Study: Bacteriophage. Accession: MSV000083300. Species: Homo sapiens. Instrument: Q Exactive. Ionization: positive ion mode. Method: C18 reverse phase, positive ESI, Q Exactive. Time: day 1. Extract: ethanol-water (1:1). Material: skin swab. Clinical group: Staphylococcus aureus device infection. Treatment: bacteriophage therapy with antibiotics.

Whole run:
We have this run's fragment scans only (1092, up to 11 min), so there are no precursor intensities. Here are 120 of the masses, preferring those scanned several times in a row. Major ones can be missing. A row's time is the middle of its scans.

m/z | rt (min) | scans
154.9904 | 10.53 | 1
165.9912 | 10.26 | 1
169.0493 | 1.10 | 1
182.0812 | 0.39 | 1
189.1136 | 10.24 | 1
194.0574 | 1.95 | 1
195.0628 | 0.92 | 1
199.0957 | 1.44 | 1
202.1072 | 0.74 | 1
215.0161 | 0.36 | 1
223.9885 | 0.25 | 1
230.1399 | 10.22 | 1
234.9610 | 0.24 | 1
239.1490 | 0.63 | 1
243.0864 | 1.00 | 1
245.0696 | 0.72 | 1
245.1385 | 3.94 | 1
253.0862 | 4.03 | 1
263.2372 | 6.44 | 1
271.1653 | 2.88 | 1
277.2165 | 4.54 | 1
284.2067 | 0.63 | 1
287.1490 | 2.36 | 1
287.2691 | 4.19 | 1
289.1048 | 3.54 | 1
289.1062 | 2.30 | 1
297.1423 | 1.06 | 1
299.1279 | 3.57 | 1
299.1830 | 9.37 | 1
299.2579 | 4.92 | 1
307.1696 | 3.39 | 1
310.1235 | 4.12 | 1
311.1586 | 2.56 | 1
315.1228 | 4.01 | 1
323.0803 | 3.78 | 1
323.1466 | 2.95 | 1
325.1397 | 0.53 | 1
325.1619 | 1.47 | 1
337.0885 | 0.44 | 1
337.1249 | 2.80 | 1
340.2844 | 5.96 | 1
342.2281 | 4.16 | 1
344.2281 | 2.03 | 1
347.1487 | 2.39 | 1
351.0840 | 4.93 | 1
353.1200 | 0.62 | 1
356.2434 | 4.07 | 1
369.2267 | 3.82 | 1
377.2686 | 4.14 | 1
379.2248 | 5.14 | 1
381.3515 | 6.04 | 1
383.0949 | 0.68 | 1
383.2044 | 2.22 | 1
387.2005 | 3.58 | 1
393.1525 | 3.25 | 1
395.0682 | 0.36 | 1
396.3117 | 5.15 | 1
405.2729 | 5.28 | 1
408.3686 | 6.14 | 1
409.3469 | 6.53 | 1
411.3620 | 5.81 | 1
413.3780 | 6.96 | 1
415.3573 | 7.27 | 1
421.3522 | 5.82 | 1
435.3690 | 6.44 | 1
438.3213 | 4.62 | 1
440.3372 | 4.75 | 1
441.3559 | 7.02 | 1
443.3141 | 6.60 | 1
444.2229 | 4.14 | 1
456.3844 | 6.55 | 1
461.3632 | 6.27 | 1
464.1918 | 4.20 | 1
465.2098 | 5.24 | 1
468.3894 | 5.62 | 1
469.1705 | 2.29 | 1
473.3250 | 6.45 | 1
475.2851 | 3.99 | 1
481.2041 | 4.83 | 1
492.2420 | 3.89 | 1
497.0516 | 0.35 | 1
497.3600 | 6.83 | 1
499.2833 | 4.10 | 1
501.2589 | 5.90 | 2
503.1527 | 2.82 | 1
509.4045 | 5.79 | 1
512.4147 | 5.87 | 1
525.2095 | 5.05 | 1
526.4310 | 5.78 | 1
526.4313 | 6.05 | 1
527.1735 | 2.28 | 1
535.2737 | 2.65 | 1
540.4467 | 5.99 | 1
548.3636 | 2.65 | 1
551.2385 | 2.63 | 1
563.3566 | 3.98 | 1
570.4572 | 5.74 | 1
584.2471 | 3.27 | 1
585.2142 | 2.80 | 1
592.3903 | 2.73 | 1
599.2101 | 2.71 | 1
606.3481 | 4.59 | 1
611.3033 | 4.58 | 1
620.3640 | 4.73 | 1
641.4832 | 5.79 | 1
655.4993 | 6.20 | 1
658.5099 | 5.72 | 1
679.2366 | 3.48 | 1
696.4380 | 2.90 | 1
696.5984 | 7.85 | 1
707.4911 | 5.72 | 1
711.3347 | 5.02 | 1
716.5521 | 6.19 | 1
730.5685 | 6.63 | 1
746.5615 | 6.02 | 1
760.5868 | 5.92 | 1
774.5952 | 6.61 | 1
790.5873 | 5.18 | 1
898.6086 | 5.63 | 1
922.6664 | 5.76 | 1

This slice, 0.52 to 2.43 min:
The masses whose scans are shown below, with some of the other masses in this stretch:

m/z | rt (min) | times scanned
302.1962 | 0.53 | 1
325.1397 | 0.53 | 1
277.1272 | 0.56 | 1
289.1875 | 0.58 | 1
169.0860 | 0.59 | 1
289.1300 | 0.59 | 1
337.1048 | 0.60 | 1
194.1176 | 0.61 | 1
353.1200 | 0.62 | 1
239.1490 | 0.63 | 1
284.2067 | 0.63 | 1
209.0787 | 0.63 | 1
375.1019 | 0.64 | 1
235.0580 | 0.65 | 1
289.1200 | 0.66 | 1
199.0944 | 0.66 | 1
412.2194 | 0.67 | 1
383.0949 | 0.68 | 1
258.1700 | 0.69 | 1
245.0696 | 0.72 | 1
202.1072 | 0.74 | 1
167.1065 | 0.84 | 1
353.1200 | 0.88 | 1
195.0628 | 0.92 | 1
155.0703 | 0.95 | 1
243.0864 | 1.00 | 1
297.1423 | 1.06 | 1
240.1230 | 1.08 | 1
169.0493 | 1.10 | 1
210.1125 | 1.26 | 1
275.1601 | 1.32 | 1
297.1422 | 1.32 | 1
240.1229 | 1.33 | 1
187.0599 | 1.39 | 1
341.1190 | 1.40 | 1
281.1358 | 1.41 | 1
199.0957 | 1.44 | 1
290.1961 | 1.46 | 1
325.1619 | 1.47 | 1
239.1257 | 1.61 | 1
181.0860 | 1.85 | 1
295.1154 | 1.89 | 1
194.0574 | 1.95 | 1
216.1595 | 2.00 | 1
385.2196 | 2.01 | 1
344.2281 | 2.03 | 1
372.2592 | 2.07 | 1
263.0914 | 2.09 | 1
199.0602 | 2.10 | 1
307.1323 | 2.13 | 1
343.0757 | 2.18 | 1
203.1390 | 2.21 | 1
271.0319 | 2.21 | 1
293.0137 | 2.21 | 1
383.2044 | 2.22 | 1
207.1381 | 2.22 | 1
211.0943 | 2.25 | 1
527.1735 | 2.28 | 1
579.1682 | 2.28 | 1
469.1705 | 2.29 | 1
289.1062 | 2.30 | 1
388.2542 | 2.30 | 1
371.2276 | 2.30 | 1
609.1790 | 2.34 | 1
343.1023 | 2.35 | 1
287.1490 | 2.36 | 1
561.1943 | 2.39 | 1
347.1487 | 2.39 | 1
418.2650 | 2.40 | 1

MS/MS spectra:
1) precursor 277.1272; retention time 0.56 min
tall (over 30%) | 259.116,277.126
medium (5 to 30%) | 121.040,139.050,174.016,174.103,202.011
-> Low-mass fragments fit 139.050 C6H7N2O2+.

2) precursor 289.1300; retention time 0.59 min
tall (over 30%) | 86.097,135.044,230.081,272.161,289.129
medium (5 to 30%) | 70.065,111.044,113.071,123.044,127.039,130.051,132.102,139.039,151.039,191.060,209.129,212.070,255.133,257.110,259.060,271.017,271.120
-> Best ion formula, uncertain: C14H17N4O3+. A better scan would help confirm this. Confidence 0.88.
Fragment ions: 70.065: C4H8N+ | 86.097: C5H12N+ | 111.044: C6H7O2+ | 113.071: C5H9N2O+ | 123.044: C7H7O2+ | 127.039: C6H7O3+ | 130.051: C5H8NO3+ | 135.044: C8H7O2+ | 139.039: C7H7O3+ | 151.039: C8H7O3+ | 191.060: C13H7N2+ | 212.070: C13H10NO2+ | 230.081: C13H12NO3+ | 271.120: C14H15N4O2+ | 289.129: C14H17N4O3+ precursor

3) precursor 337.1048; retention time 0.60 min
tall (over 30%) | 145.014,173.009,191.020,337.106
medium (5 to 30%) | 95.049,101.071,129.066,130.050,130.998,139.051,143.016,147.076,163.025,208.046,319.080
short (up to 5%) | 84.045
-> Low-mass fragments fit 147.076 C5H11N2O3+, 139.051 C6H7N2O2+, 130.050 C5H8NO3+, 129.066 C5H9N2O2+, 101.071 C4H9N2O+, 95.049 C6H7O+.

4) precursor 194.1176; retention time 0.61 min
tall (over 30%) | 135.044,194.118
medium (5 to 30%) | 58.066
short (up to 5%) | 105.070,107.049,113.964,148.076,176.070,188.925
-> Tentatively (4-carboxyphenyl)methyl-trimethylazanium, C[N+](C)(C)Cc1ccc(C(=O)O)cc1 or a related isomer (C11H16NO2, [M]+). Confidence 0.52.
Ranked candidates for C11H16NO2 [M]+: (4-carboxyphenyl)methyl-trimethylazanium, C[N+](C)(C)Cc1ccc(C(=O)O)cc1 (50%) | (3-carboxyphenyl)methyl-trimethylazanium, C[N+](C)(C)Cc1cccc(C(=O)O)c1 (6%) | something else (44%)
Fragment ions: 58.066: C3H8N+ | 105.070: C8H9+ | 107.049: C7H7O+ | 135.044: C8H7O2+ | 148.076: C9H10NO+ | 194.118: C11H16NO2+ precursor

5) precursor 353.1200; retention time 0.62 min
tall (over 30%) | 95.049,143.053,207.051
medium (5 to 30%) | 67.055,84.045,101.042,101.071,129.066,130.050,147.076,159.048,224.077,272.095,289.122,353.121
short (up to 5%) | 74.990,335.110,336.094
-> C13H25N2O5S2+; most likely C13H24N2O5S2 as [M+H]+. No structure assigned. Confidence 0.73. Likely class: Carboxylic acids and derivatives.
Fragment ions: 67.055: C5H7+ | 74.990: C2H3OS+ | 84.045: C4H6NO+ | 95.049: C6H7O+ | 101.042: C5H9S+ | 101.071: C4H9N2O+ | 129.066: C5H9N2O2+ | 130.050: C5H8NO3+ | 143.053: C7H11OS+ | 147.076: C5H11N2O3+ | 159.048: C7H11O2S+ | 207.051: C8H15O2S2+ | 224.077: C8H18NO2S2+ | 272.095: C12H18NO4S+ | 289.122: C12H21N2O4S+ | 335.110: C13H23N2O4S2+ | 336.094: C13H22NO5S2+ | 353.121: C13H25N2O5S2+ precursor

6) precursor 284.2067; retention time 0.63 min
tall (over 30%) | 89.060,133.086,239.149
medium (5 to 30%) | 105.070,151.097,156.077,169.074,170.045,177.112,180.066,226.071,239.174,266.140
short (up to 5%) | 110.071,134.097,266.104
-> [M+NH4]+ of C12H26O6; best candidate, uncertain: 3,6,9,12,15-Pentaoxaheptadecan-1-ol, CCOCCOCCOCCOCCOCCO. Confidence 0.50. Likely class: Organooxygen compounds. A better scan would help confirm this.
Ranked candidates for C12H26O6 [M+NH4]+: 3,6,9,12,15-Pentaoxaheptadecan-1-ol, CCOCCOCCOCCOCCOCCO (50%) | something else (50%)
Fragment ions: 89.060: C4H9O2+ | 105.070: C8H9+ | 133.086: C6H13O3+ | 151.097: C6H15O4+ | 239.149: C10H23O6+

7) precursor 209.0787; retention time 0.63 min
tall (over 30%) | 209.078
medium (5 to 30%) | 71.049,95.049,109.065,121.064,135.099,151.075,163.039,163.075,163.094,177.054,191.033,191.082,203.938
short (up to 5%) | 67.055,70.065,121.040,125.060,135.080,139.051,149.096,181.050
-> Low-mass fragments fit 149.096 C10H13O+, 139.051 C6H7N2O2+, 125.060 C7H9O2+, 109.065 C7H9O+, 95.049 C6H7O+, 71.049 C4H7O+, 70.065 C4H8N+, 67.055 C5H7+.

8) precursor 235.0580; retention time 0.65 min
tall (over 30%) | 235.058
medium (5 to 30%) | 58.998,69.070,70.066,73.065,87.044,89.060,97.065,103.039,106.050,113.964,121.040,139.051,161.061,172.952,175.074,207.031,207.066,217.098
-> Low-mass fragments fit 139.051 C6H7N2O2+, 106.050 C3H8NO3+, 103.039 C4H7O3+, 97.065 C6H9O+, 89.060 C4H9O2+, 87.044 C4H7O2+, 73.065 C4H9O+, 70.066 C4H8N+, 69.070 C5H9+.

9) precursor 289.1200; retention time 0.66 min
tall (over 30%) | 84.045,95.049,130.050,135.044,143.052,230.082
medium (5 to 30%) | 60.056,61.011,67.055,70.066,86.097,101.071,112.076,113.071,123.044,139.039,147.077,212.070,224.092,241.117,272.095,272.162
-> Precursor loses CH4S to 241.117. Low-mass fragments fit 147.077 C5H11N2O3+, 139.039 C7H7O3+, 130.050 C5H8NO3+, 123.044 C7H7O2+, 113.071 C5H9N2O+, 112.076 C6H10NO+, 101.071 C4H9N2O+, 95.049 C6H7O+, 86.097 C5H12N+, 84.045 C4H6NO+, 70.066 C4H8N+, 67.055 C5H7+.

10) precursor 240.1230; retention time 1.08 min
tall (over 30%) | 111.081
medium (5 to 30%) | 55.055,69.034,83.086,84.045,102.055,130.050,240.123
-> Best ion formula, uncertain: C12H18NO4+. Confidence 0.84. Likely class: Carboxylic acids and derivatives.
Ranked candidates for C12H19NO5 [M+H-H2O]+: 2-[[(E)-hept-2-enoyl]amino]pentanedioic acid, CCCCC=CC(=O)NC(CCC(=O)O)C(=O)O (27%) | 2-(3-methylhex-2-enoylamino)pentanedioic acid, CCCC(C)=CC(=O)NC(CCC(=O)O)C(=O)O (in silico) (3%) | something else (70%)
Fragment ions: 55.055: C4H7+ | 69.034: C4H5O+ | 83.086: C6H11+ | 84.045: C4H6NO+ | 102.055: C4H8NO2+ | 111.081: C7H11O+ | 130.050: C5H8NO3+ | 240.123: C12H18NO4+ precursor

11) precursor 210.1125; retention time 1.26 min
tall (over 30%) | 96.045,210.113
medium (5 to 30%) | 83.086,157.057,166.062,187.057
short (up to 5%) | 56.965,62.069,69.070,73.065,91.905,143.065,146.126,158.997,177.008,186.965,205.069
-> The ion is C11H16NO3+. Confidence 0.98.
Fragment ions: 69.070: C5H9+ | 73.065: C4H9O+ | 83.086: C6H11+ | 96.045: C5H6NO+ | 166.062: C9H10O3+• | 210.113: C11H16NO3+ precursor

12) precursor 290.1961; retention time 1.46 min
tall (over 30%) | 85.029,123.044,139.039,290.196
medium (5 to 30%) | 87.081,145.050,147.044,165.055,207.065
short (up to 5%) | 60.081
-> Lipid: CAR 7:0;O (C14H27NO5, [M+H]+). Only the carbons, unsaturation and extra oxygens of the chain are known.
Fragment ions: 60.081: C3H10N+ | 85.029: C4H5O2+ | 87.081: C5H11O+ | 123.044: C7H7O2+ | 139.039: C7H7O3+ | 145.050: C6H9O4+ | 147.044: C9H7O2+ | 290.196: C14H28NO5+ precursor

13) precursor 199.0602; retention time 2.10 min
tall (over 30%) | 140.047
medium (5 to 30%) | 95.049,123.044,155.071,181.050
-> Putatively Syringic acid (C9H10O5, [M+H]+): COc1cc(C(=O)O)cc(OC)c1O Stereochemistry is not determined. Compound class: Benzenoids / Benzene and substituted derivatives.
Fragment ions: 95.049: C6H7O+ | 123.044: C7H7O2+ | 140.047: C7H8O3+• | 155.071: C8H11O3+ | 181.050: C9H9O4+

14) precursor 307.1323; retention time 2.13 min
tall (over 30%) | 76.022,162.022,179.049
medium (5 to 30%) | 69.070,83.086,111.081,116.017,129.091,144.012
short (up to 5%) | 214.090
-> C12H23N2O5S+; most likely C12H22N2O5S as [M+H]+. No structure assigned. Confidence 0.99. Likely class: Carboxylic acids and derivatives.
Fragment ions: 69.070: C5H9+ | 76.022: C2H6NS+ | 83.086: C6H11+ | 111.081: C7H11O+ | 116.017: C4H6NOS+ | 129.091: C7H13O2+ | 144.012: C5H6NO2S+ | 162.022: C5H8NO3S+ | 179.049: C5H11N2O3S+ | 214.090: C10H16NO2S+

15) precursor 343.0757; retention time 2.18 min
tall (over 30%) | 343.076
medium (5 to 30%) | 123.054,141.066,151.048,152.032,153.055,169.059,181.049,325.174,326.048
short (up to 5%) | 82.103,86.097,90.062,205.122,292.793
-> Precursor loses NH3 to 326.048. Low-mass fragments fit 153.055 C8H9O3+, 141.066 C6H9N2O2+, 86.097 C5H12N+. Ranked ion formulas (unconfirmed): C11H16N2NaO9+ 0.30.

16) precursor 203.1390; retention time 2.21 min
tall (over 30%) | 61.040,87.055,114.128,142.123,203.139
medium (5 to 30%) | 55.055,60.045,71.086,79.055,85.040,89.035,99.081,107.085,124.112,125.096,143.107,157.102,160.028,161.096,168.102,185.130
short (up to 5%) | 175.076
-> The ion is C9H19N2O3+. Confidence 1.00.
Fragment ions: 55.055: C4H7+ | 60.045: C2H6NO+ | 71.086: C5H11+ | 79.055: C6H7+ | 85.040: C3H5N2O+ | 87.055: C3H7N2O+ | 89.035: C2H5N2O2+ | 99.081: C6H11O+ | 107.085: C8H11+ | 114.128: C7H16N+ | 124.112: C8H14N+ | 125.096: C8H13O+ | 142.123: C8H16NO+ | 143.107: C8H15O2+ | 168.102: C9H14NO2+ | 185.130: C9H17N2O2+ | 203.139: C9H19N2O3+ precursor

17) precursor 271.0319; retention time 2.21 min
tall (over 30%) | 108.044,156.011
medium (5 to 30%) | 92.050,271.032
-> Level 2: sulfamethizole | C9H10N4O2S2 | [M+H]+ | Cc1nnc(NS(=O)(=O)c2ccc(N)cc2)s1 A positional isomer or stereoisomer could give the same spectrum. (Benzene and substituted derivatives).
Fragment ions: 92.050: C6H6N+ (*c1ccc(N)cc1) | 108.044: C6H6NO+ | 156.011: C6H6NO2S+ (*S(=O)(=O)c1ccc(N)cc1) | 271.032: C9H11N4O2S2+ precursor

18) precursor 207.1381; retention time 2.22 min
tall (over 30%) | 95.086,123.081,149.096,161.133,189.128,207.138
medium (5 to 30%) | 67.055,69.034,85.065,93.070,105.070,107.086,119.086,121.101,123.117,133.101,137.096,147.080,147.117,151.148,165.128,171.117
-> The ion is C13H19O2+. Confidence 1.00.
Fragment ions: 67.055: C5H7+ | 69.034: C4H5O+ | 85.065: C5H9O+ | 93.070: C7H9+ | 95.086: C7H11+ | 105.070: C8H9+ | 107.086: C8H11+ | 119.086: C9H11+ | 121.101: C9H13+ | 123.081: C8H11O+ | 123.117: C9H15+ | 133.101: C10H13+ | 137.096: C9H13O+ | 147.080: C10H11O+ | 147.117: C11H15+ | 149.096: C10H13O+ | 151.148: C11H19+ | 161.133: C12H17+ | 165.128: C11H17O+ | 171.117: C13H15+ | 189.128: C13H17O+ | 207.138: C13H19O2+ precursor

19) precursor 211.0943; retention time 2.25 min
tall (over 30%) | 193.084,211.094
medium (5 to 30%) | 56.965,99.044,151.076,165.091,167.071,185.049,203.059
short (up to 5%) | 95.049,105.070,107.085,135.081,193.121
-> C9H16NaO4+; most likely C9H16O4 as [M+Na]+. No structure assigned. Confidence 0.93.
Fragment ions: 95.049: C6H7O+ | 99.044: C5H7O2+ | 105.070: C8H9+ | 107.085: C8H11+ | 135.081: C9H11O+ | 151.076: C9H11O2+ | 193.084: C9H14NaO3+ | 211.094: C9H16NaO4+ precursor

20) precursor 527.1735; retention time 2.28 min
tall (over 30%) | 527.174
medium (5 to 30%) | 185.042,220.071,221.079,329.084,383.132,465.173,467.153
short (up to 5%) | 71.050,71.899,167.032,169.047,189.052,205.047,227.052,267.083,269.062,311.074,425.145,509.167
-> C22H32NaO13+; most likely C22H32O13 as [M+Na]+. No structure assigned. Confidence 0.98. Likely class: Saccharolipids.
Ranked candidates for C22H32O13 [M+Na]+: COc1cc(CCO)cc(OC)c1OC1OC(COC(=O)CC(C)(O)CC(=O)O)C(O)C(O)C1O (in silico) (10%) | COc1cc(CC(O)CO)ccc1OC1OC(COC(=O)CC(C)(O)CC(=O)O)C(O)C(O)C1O (in silico) (4%) | something else (86%)
Fragment ions: 71.050: C4H7O+ | 167.032: C6H8NaO4+ | 169.047: C6H10NaO4+ | 185.042: C6H10NaO5+ | 189.052: C9H10NaO3+ | 205.047: C9H10NaO4+ | 220.071: C10H13NaO4+• | 221.079: C10H14NaO4+ | 227.052: C8H12NaO6+ | 267.083: C11H16NaO6+ | 311.074: C12H16NaO8+ | 329.084: C12H18NaO9+ | 383.132: C16H24NaO9+ | 425.145: C20H25O10+ | 465.173: C21H30NaO10+ | 467.153: C20H28NaO11+ | 527.174: C22H32NaO13+ precursor

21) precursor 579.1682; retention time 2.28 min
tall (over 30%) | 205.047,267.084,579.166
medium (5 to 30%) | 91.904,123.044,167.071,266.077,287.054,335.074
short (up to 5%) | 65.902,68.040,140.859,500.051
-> C25H32NaO14+; most likely C25H32O14 as [M+Na]+. No structure assigned. Confidence 0.91.
Ranked candidates for C25H32O14 [M+Na]+: COc1cc(C(=O)OCC2OC(Oc3c(OC)cc(C(O)C(O)CO)cc3OC)C(O)C(O)C2O)ccc1O (in silico) (13%) | something else (87%)
Fragment ions: 123.044: C7H7O2+ | 167.071: C9H11O3+ | 205.047: C9H10NaO4+ | 266.077: C11H15NaO6+• | 267.084: C11H16NaO6+ | 287.054: C13H12NaO6+ | 335.074: C14H16NaO8+ | 579.166: C25H32NaO14+ precursor

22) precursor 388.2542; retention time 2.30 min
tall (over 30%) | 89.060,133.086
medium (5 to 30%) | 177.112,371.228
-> Best structure, with high confidence: Octaethylene glycol, OCCOCCOCCOCCOCCOCCOCCOCCO (C16H34O9, [M+NH4]+). Confidence 0.91. Likely class: Organooxygen compounds.
Ranked candidates for C16H34O9 [M+NH4]+: Octaethylene glycol, OCCOCCOCCOCCOCCOCCOCCOCCO (91%) | something else (9%)
Fragment ions: 89.060: C4H9O2+ (*CCOCCO) | 133.086: C6H13O3+ (*CCOCCOCCO) | 177.112: C8H17O4+ (*CCOCCOCCOCCO) | 371.228: C16H35O9+

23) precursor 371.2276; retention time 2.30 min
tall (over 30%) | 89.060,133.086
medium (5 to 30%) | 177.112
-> Elutes with scan 22, and the two masses fit one molecule, C16H34O9, as [M+NH4]+ there and [M+H]+ here. The ion is then C16H35O9+.
Fragment ions: 89.060: C4H9O2+ | 133.086: C6H13O3+ | 177.112: C8H17O4+

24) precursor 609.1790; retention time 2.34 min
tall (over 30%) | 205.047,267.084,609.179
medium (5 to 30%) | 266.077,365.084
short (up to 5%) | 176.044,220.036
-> C26H34NaO15+; most likely C26H34O15 as [M+Na]+. No structure assigned. Confidence 0.95. Likely class: Tannins.
Ranked candidates for C26H34O15 [M+Na]+: COc1cc(C(=O)OCC2OC(OC(CO)C(O)c3cc(OC)c(O)c(OC)c3)C(O)C(O)C2O)cc(OC)c1O (22%) | COc1cc(C(=O)OCC2OC(Oc3c(OC)cc(C(O)C(O)CO)cc3OC)C(O)C(O)C2O)cc(OC)c1O (in silico) (15%) | something else (63%)
Fragment ions: 205.047: C9H10NaO4+ | 267.084: C11H16NaO6+ | 365.084: C15H18NaO9+ | 609.179: C26H34NaO15+ precursor

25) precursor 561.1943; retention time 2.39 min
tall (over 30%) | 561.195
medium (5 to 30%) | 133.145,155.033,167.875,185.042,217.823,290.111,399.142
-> The ion is C26H34NaO12+. Confidence 0.96.
Ranked candidates for C26H34O12 [M+Na]+: Diosbulbinoside F, COC(=O)C1CC(O)CC2C1=C(OC1OC(CO)C(O)C(O)C1O)CC1C(=O)OC(c3ccoc3)CC12C (39%) | borapetoside A, CC12CC(c3ccoc3)OC(=O)C1CC1OC(=O)C3(O)C(OC4OC(CO)C(O)C(O)C4O)CCC2C13C (3%) | something else (58%)
Fragment ions: 185.042: C6H10NaO5+ | 399.142: C20H24NaO7+ | 561.195: C26H34NaO12+ precursor

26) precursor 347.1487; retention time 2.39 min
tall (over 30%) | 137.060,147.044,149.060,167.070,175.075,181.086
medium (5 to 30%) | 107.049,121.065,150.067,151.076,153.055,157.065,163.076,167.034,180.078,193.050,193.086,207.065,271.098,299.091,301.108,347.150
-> The ion is C19H23O6+. Confidence 1.00.
Fragment ions: 107.049: C7H7O+ | 121.065: C8H9O+ | 137.060: C8H9O2+ | 147.044: C9H7O2+ | 149.060: C9H9O2+ | 150.067: C9H10O2+• | 151.076: C9H11O2+ | 153.055: C8H9O3+ | 157.065: C11H9O+ | 163.076: C10H11O2+ | 167.034: C8H7O4+ | 167.070: C9H11O3+ | 175.075: C11H11O2+ | 180.078: C10H12O3+• | 181.086: C10H13O3+ | 193.050: C10H9O4+ | 193.086: C11H13O3+ | 207.065: C11H11O4+ | 271.098: C16H15O4+ | 299.091: C17H15O5+ | 301.108: C17H17O5+ | 347.150: C19H23O6+ precursor

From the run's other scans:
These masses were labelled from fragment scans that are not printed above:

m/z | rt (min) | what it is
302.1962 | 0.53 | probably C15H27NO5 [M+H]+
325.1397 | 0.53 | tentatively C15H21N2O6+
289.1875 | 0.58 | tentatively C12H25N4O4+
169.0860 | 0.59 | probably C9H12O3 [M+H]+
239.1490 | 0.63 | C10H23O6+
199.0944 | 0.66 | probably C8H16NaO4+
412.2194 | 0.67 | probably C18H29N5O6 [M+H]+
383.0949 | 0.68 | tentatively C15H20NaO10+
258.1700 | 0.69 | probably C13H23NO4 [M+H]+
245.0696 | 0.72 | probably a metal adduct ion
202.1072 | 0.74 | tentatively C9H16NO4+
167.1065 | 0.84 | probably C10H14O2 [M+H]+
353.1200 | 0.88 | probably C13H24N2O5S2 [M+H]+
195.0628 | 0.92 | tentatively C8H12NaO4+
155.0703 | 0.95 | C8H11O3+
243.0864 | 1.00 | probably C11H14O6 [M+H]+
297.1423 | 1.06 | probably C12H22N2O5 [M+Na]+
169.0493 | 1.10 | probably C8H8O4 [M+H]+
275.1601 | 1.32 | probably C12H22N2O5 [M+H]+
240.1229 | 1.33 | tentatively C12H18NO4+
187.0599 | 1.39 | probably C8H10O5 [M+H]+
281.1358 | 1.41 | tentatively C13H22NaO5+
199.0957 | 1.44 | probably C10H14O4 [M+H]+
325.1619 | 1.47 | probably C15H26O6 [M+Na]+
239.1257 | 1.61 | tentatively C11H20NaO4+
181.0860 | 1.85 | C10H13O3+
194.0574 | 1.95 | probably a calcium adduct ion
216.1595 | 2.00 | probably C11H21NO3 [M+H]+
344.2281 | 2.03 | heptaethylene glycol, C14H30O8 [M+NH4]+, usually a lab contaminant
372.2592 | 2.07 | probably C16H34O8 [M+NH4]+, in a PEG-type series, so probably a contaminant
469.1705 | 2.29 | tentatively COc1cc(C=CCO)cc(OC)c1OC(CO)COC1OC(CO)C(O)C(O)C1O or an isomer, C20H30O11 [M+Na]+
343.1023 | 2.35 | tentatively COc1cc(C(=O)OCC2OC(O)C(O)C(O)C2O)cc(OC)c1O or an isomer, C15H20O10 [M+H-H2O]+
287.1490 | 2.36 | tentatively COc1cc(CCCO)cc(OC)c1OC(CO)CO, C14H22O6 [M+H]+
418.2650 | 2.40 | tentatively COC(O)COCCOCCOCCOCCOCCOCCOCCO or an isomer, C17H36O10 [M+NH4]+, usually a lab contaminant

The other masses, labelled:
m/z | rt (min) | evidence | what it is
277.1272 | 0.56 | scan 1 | no label
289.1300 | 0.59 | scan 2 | tentatively C14H17N4O3+
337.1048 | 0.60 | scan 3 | no label
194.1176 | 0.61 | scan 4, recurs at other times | tentatively (4-carboxyphenyl)methyl-trimethylazanium or an isomer, C11H16NO2 [M]+, usually a lab contaminant (perhaps background, or a peak's tail)
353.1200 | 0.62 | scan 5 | probably C13H24N2O5S2 [M+H]+
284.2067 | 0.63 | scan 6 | tentatively 3,6,9,12,15-Pentaoxaheptadecan-1-ol, C12H26O6 [M+NH4]+, usually a lab contaminant
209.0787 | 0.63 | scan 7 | no label
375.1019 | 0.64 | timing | probably [M+Na]+ of the molecule that gives 353.1200 (C13H24N2O5S2)
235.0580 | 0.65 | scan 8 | no label
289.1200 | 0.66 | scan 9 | no label
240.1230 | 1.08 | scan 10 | tentatively C12H18NO4+
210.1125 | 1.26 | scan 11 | C11H16NO3+
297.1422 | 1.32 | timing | probably [M+Na]+ of the molecule that gives 275.1601 (C12H22N2O5)
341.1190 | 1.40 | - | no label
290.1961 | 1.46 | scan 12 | CAR 7:0;O, C14H27NO5 [M+H]+
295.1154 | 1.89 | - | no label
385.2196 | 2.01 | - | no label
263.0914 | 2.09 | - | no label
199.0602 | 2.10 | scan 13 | putatively Syringic acid, C9H10O5 [M+H]+
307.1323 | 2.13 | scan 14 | probably C12H22N2O5S [M+H]+
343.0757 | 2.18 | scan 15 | no label
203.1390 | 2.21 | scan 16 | C9H19N2O3+
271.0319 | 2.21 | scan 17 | putatively sulfamethizole, C9H10N4O2S2 [M+H]+, often an added standard
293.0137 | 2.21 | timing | probably [M+Na]+ of the molecule that gives 271.0319 (putatively sulfamethizole), often an added standard
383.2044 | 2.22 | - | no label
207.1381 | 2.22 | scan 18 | C13H19O2+
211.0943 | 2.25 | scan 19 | probably C9H16O4 [M+Na]+
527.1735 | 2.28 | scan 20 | probably C22H32O13 [M+Na]+
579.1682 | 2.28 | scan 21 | probably C25H32O14 [M+Na]+
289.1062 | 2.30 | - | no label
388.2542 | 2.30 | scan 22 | Octaethylene glycol, C16H34O9 [M+NH4]+, usually a lab contaminant
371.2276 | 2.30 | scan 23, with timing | probably [M+H]+ of the molecule that gives 388.2542 (Octaethylene glycol), usually a lab contaminant
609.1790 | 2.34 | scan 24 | probably C26H34O15 [M+Na]+
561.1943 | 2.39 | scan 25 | C26H34NaO12+
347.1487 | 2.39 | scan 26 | C19H23O6+

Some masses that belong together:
- At 0.62 min, 2 masses probably come from one molecule, C13H24N2O5S2: 353.1200 [M+H]+ and 375.1019 [M+Na]+.
- At 1.32 min, 2 masses probably come from one molecule, C12H22N2O5: 275.1601 [M+H]+ and 297.1422 [M+Na]+.
- At 2.21 min, 2 masses probably come from one molecule, putatively sulfamethizole (C9H10N4O2S2), often an added standard: 271.0319 [M+H]+ and 293.0137 [M+Na]+.
- At 2.30 min, 2 masses probably come from one molecule, Octaethylene glycol (C16H34O9), usually a lab contaminant: 388.2542 [M+NH4]+ and 371.2276 [M+H]+.